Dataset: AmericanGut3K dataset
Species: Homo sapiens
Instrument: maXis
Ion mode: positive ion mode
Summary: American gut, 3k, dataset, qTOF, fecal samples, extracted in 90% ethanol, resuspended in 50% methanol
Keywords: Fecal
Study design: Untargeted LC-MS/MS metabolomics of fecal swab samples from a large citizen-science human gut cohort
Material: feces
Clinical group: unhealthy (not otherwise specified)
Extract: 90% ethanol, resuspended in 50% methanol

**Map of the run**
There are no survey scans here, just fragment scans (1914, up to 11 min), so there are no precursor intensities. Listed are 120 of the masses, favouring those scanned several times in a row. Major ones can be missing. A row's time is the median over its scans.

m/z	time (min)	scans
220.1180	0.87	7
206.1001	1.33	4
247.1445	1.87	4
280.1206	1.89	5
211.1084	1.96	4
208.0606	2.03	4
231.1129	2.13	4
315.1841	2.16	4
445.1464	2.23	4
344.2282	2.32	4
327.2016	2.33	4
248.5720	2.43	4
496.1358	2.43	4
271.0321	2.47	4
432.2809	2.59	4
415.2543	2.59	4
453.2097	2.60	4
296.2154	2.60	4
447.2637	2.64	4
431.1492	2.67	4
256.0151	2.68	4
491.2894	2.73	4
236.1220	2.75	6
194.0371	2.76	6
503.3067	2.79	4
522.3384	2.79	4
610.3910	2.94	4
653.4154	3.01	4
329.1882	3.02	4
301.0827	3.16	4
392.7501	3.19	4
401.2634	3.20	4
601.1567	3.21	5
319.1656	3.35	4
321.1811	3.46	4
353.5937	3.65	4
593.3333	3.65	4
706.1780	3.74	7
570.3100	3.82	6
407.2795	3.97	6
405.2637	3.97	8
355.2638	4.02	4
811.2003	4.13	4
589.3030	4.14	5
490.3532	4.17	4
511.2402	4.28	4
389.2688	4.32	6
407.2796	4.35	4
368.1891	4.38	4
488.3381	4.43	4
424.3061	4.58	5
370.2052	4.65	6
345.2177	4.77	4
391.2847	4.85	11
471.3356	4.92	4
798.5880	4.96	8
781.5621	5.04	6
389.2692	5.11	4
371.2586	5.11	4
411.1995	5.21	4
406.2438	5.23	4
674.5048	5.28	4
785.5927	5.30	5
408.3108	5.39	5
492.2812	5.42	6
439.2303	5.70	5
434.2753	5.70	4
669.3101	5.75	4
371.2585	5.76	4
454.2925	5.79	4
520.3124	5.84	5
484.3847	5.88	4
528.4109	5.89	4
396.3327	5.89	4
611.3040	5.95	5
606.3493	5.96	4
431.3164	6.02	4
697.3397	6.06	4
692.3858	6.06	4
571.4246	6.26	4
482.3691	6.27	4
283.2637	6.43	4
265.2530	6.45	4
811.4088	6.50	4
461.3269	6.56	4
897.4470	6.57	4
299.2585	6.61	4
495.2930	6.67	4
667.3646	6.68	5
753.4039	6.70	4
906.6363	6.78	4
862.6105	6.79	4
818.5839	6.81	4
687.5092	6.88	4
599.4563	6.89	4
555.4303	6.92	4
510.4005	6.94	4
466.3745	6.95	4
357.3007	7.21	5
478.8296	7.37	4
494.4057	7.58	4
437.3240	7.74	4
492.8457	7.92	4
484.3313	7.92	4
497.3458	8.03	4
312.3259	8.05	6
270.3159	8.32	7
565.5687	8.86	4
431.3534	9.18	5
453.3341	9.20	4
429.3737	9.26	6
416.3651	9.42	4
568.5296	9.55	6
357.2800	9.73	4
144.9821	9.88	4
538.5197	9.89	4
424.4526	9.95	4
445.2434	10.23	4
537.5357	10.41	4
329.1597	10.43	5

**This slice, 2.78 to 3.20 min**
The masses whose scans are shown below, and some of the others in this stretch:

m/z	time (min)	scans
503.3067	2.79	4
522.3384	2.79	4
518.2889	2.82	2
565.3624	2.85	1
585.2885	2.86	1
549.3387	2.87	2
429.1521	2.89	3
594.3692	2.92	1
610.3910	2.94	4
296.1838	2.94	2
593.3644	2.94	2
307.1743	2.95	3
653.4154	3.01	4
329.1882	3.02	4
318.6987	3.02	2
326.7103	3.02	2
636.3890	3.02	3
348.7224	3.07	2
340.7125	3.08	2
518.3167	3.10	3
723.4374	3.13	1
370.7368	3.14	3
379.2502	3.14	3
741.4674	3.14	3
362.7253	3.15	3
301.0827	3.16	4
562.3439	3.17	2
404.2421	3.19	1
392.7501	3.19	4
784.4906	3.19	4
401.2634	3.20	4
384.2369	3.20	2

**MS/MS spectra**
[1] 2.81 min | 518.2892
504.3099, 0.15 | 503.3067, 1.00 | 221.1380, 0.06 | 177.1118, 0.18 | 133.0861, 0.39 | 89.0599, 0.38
Small ions: 133.0861 C6H13O3+, 89.0599 C4H9O2+. Often a marker: 133.0861 (polyethylene glycol unit), 89.0599 (polyethylene glycol unit); isomers are possible.

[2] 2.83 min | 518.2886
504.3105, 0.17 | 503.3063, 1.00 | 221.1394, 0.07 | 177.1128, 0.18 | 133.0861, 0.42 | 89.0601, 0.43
Small ions: 133.0861 C6H13O3+, 89.0601 C4H9O2+. Often a marker: 133.0861 (polyethylene glycol unit), 89.0601 (polyethylene glycol unit); isomers are possible.

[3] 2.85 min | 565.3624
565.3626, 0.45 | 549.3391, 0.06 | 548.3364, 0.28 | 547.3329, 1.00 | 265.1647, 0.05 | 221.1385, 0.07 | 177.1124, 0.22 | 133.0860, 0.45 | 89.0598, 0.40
Small ions: 133.0860 C6H13O3+, 89.0598 C4H9O2+. Often a marker: 133.0860 (polyethylene glycol unit), 89.0598 (polyethylene glycol unit); isomers are possible.

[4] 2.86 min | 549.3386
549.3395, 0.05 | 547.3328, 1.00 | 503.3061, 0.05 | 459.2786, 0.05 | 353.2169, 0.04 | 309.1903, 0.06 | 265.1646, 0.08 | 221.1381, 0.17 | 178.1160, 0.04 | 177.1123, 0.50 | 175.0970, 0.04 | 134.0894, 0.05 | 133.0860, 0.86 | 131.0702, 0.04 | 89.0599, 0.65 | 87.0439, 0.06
Small ions: 133.0860 C6H13O3+, 89.0599 C4H9O2+, 87.0439 C4H7O2+. Often a marker: 133.0860 (polyethylene glycol unit), 89.0599 (polyethylene glycol unit); isomers are possible.

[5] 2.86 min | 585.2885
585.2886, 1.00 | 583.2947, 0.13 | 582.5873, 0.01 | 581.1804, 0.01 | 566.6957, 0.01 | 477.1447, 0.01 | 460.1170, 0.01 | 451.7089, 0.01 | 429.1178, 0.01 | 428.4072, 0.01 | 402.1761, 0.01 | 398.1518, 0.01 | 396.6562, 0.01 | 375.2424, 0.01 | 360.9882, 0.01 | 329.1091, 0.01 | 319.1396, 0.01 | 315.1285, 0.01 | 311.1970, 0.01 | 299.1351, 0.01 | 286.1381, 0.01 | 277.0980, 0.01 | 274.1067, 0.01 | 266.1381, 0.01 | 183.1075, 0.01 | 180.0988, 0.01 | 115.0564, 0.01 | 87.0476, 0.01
Ion formula probably C24H50KO13+. This scan alone may not settle the call.

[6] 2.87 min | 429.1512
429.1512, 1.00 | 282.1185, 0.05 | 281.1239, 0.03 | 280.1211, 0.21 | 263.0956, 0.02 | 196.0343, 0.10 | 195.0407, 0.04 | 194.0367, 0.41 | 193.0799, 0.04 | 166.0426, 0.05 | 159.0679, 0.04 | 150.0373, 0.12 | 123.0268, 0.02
Tentatively CSc1ccccc1C(=N)N1CCN(CCc2cc3c(cc2Cl)NC(=O)C3)CC1 (C22H25ClN4OS, [M+H]+). Likely class: Indoles and derivatives.
Chance of each structure for C22H25ClN4OS [M+H]+: CSc1ccccc1C(=N)N1CCN(CCc2cc3c(cc2Cl)NC(=O)C3)CC1: 64%; none of these: 36%
Annotated peaks: 429.1512 precursor; 280.1211 C14H19ClN3O+; 196.0343 C13H8S+•; 166.0426 C7H8N3S+; 159.0679 C7H12ClN2+; 150.0373 C8H8NS+; 123.0268 C7H7S+

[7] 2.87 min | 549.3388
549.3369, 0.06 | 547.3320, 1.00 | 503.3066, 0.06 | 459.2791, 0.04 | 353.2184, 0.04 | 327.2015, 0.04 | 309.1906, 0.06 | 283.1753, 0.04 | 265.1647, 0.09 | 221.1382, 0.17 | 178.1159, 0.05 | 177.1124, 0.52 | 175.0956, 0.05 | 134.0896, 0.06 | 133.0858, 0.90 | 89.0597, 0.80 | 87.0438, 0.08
Ion formula probably C24H51O13+. The selected precursor is its M+2 isotope peak.

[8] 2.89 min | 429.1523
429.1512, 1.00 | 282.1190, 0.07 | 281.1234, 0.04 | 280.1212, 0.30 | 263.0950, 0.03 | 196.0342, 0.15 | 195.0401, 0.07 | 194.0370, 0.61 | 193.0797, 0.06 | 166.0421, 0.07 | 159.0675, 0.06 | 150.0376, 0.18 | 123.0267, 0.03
Tentatively CSc1ccccc1C(=N)N1CCN(CCc2cc3c(cc2Cl)NC(=O)C3)CC1 (C22H25ClN4OS, [M+H]+). Likely class: Indoles and derivatives.
Chance of each structure for C22H25ClN4OS [M+H]+: CSc1ccccc1C(=N)N1CCN(CCc2cc3c(cc2Cl)NC(=O)C3)CC1: 64%; none of these: 36%
Annotated peaks: 429.1512 precursor; 280.1212 C14H19ClN3O+; 196.0342 C13H8S+•; 159.0675 C7H12ClN2+; 150.0376 C8H8NS+; 123.0267 C7H7S+

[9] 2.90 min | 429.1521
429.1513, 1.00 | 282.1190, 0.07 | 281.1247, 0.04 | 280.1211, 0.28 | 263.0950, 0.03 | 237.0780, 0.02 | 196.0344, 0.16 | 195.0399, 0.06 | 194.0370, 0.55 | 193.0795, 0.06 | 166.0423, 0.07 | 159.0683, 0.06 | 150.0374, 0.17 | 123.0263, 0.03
Tentatively CSc1ccccc1C(=N)N1CCN(CCc2cc3c(cc2Cl)NC(=O)C3)CC1 (C22H25ClN4OS, [M+H]+).
Chance of each structure for C22H25ClN4OS [M+H]+: CSc1ccccc1C(=N)N1CCN(CCc2cc3c(cc2Cl)NC(=O)C3)CC1: 64%; none of these: 36%
Annotated peaks: 429.1513 precursor; 280.1211 C14H19ClN3O+; 196.0344 C13H8S+•; 193.0795 C10H13N2S+; 159.0683 C7H12ClN2+; 150.0374 C8H8NS+; 123.0263 C7H7S+

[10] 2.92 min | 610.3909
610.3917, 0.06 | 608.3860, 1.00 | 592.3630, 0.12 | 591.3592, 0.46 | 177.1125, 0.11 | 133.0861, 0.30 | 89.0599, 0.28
Small ions: 133.0861 C6H13O3+, 89.0599 C4H9O2+. Often a marker: 133.0861 (polyethylene glycol unit), 89.0599 (polyethylene glycol unit); isomers are possible.

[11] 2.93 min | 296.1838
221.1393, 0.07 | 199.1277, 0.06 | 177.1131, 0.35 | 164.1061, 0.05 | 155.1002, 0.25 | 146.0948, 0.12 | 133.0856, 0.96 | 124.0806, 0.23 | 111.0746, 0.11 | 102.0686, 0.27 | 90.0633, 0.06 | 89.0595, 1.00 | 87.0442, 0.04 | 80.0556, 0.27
Ion formula probably C16H26NO4+. This scan alone may not settle the call.
Annotated peaks: 164.1061 C10H14NO+; 87.0442 C4H7O2+

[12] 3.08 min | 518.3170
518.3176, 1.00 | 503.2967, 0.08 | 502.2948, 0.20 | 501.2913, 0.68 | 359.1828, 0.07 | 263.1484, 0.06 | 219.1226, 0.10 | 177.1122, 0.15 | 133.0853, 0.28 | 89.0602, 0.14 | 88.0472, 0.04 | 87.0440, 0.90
Ion C22H48NO12+, likely [M+NH4]+ of C22H44O12; structure open.
Chance of each structure for C22H44O12 [M+NH4]+: CC(=O)OCCOCCOCCOCCOCCOCCOCCOCCOCCOCCO (in silico): 11%; COC(=O)CCOCCOCCOCCOCCOCCOCCOCCOCCOCCO: 8%; none of these: 81%
Annotated peaks: 518.3176 precursor; 501.2913 C22H45O12+ (NH3 lost); 263.1484 C12H23O6+; 219.1226 C10H19O5+; 177.1122 C8H17O4+; 133.0853 C6H13O3+; 89.0602 C4H9O2+; 87.0440 C4H7O2+

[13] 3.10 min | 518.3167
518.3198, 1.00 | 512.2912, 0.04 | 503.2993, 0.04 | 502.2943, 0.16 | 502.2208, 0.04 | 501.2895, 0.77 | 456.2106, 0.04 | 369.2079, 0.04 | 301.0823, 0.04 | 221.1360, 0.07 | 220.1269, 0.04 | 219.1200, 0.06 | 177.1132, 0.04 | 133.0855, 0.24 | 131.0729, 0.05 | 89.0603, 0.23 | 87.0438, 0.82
Ion C22H48NO12+, likely [M+NH4]+ of C22H44O12; structure open.
Chance of each structure for C22H44O12 [M+NH4]+: CC(=O)OCCOCCOCCOCCOCCOCCOCCOCCOCCOCCO (in silico): 11%; COC(=O)CCOCCOCCOCCOCCOCCOCCOCCOCCOCCO: 8%; none of these: 81%
Annotated peaks: 518.3198 precursor; 501.2895 C22H45O12+ (NH3 lost); 133.0855 C6H13O3+; 89.0603 C4H9O2+; 87.0438 C4H7O2+

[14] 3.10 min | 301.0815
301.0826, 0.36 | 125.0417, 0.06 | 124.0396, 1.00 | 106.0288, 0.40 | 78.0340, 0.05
Ion formula probably C15H13N2O5+. This ion alone may not settle the call.
Annotated peaks: 301.0826 precursor; 124.0396 C6H6NO2+; 106.0288 C6H4NO+; 78.0340 C5H4N+

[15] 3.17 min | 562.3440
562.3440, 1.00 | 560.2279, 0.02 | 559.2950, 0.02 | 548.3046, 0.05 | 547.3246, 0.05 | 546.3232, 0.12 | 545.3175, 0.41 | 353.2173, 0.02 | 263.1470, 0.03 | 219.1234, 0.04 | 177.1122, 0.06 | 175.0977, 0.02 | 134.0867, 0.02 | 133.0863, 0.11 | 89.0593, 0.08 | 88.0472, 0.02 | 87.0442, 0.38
Ion C24H52NO13+, likely [M+NH4]+ of C24H48O13; structure open. Likely class: Organooxygen compounds.
Chance of each structure for C24H48O13 [M+NH4]+: CC(=O)OCCOCCOCCOCCOCCOCCOCCOCCOCCOCCOCCO (in silico): 21%; none of these: 79%
Annotated peaks: 562.3440 precursor; 545.3175 C24H49O13+ (NH3 lost); 353.2173 C16H33O8+; 263.1470 C12H23O6+; 219.1234 C10H19O5+; 177.1122 C8H17O4+; 133.0863 C6H13O3+; 89.0593 C4H9O2+; 87.0442 C4H7O2+

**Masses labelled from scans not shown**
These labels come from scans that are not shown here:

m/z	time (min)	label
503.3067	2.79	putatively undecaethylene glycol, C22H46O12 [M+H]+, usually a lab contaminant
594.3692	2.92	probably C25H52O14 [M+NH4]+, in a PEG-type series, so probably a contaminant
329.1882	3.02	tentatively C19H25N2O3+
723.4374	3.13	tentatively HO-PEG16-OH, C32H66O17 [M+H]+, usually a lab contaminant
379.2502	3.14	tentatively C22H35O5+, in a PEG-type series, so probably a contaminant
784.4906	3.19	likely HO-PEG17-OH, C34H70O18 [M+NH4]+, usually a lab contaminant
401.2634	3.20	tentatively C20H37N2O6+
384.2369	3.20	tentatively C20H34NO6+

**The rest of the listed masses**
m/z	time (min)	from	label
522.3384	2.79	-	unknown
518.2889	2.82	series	probably a PEG-type polymer or detergent, in a series 44.026 Da apart in neutral mass
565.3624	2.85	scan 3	unknown
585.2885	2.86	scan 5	tentatively C24H50KO13+
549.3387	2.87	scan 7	perhaps an isotope peak of C24H51O13+
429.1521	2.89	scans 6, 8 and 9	tentatively CSc1ccccc1C(=N)N1CCN(CCc2cc3c(cc2Cl)NC(=O)C3)CC1, C22H25ClN4OS [M+H]+
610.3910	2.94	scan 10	unknown
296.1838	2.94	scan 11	tentatively C16H26NO4+
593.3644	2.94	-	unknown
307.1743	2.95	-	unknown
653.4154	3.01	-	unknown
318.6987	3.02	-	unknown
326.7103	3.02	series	probably a PEG-type polymer or detergent, in a series 44.026 Da apart in neutral mass
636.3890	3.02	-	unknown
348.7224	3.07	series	probably a PEG-type polymer or detergent, in a series 44.026 Da apart in neutral mass
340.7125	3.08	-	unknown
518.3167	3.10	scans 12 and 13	probably C22H44O12 [M+NH4]+, in a PEG-type series, so probably a contaminant
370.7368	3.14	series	probably a PEG-type polymer or detergent, in a series 44.026 Da apart in neutral mass
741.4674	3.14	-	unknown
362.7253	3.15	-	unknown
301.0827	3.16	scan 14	tentatively C15H13N2O5+
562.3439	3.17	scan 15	probably C24H48O13 [M+NH4]+, in a PEG-type series, so probably a contaminant
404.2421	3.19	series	probably a PEG-type polymer or detergent, in a series 44.026 Da apart in neutral mass
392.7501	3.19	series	probably a PEG-type polymer or detergent, in a series 44.026 Da apart in neutral mass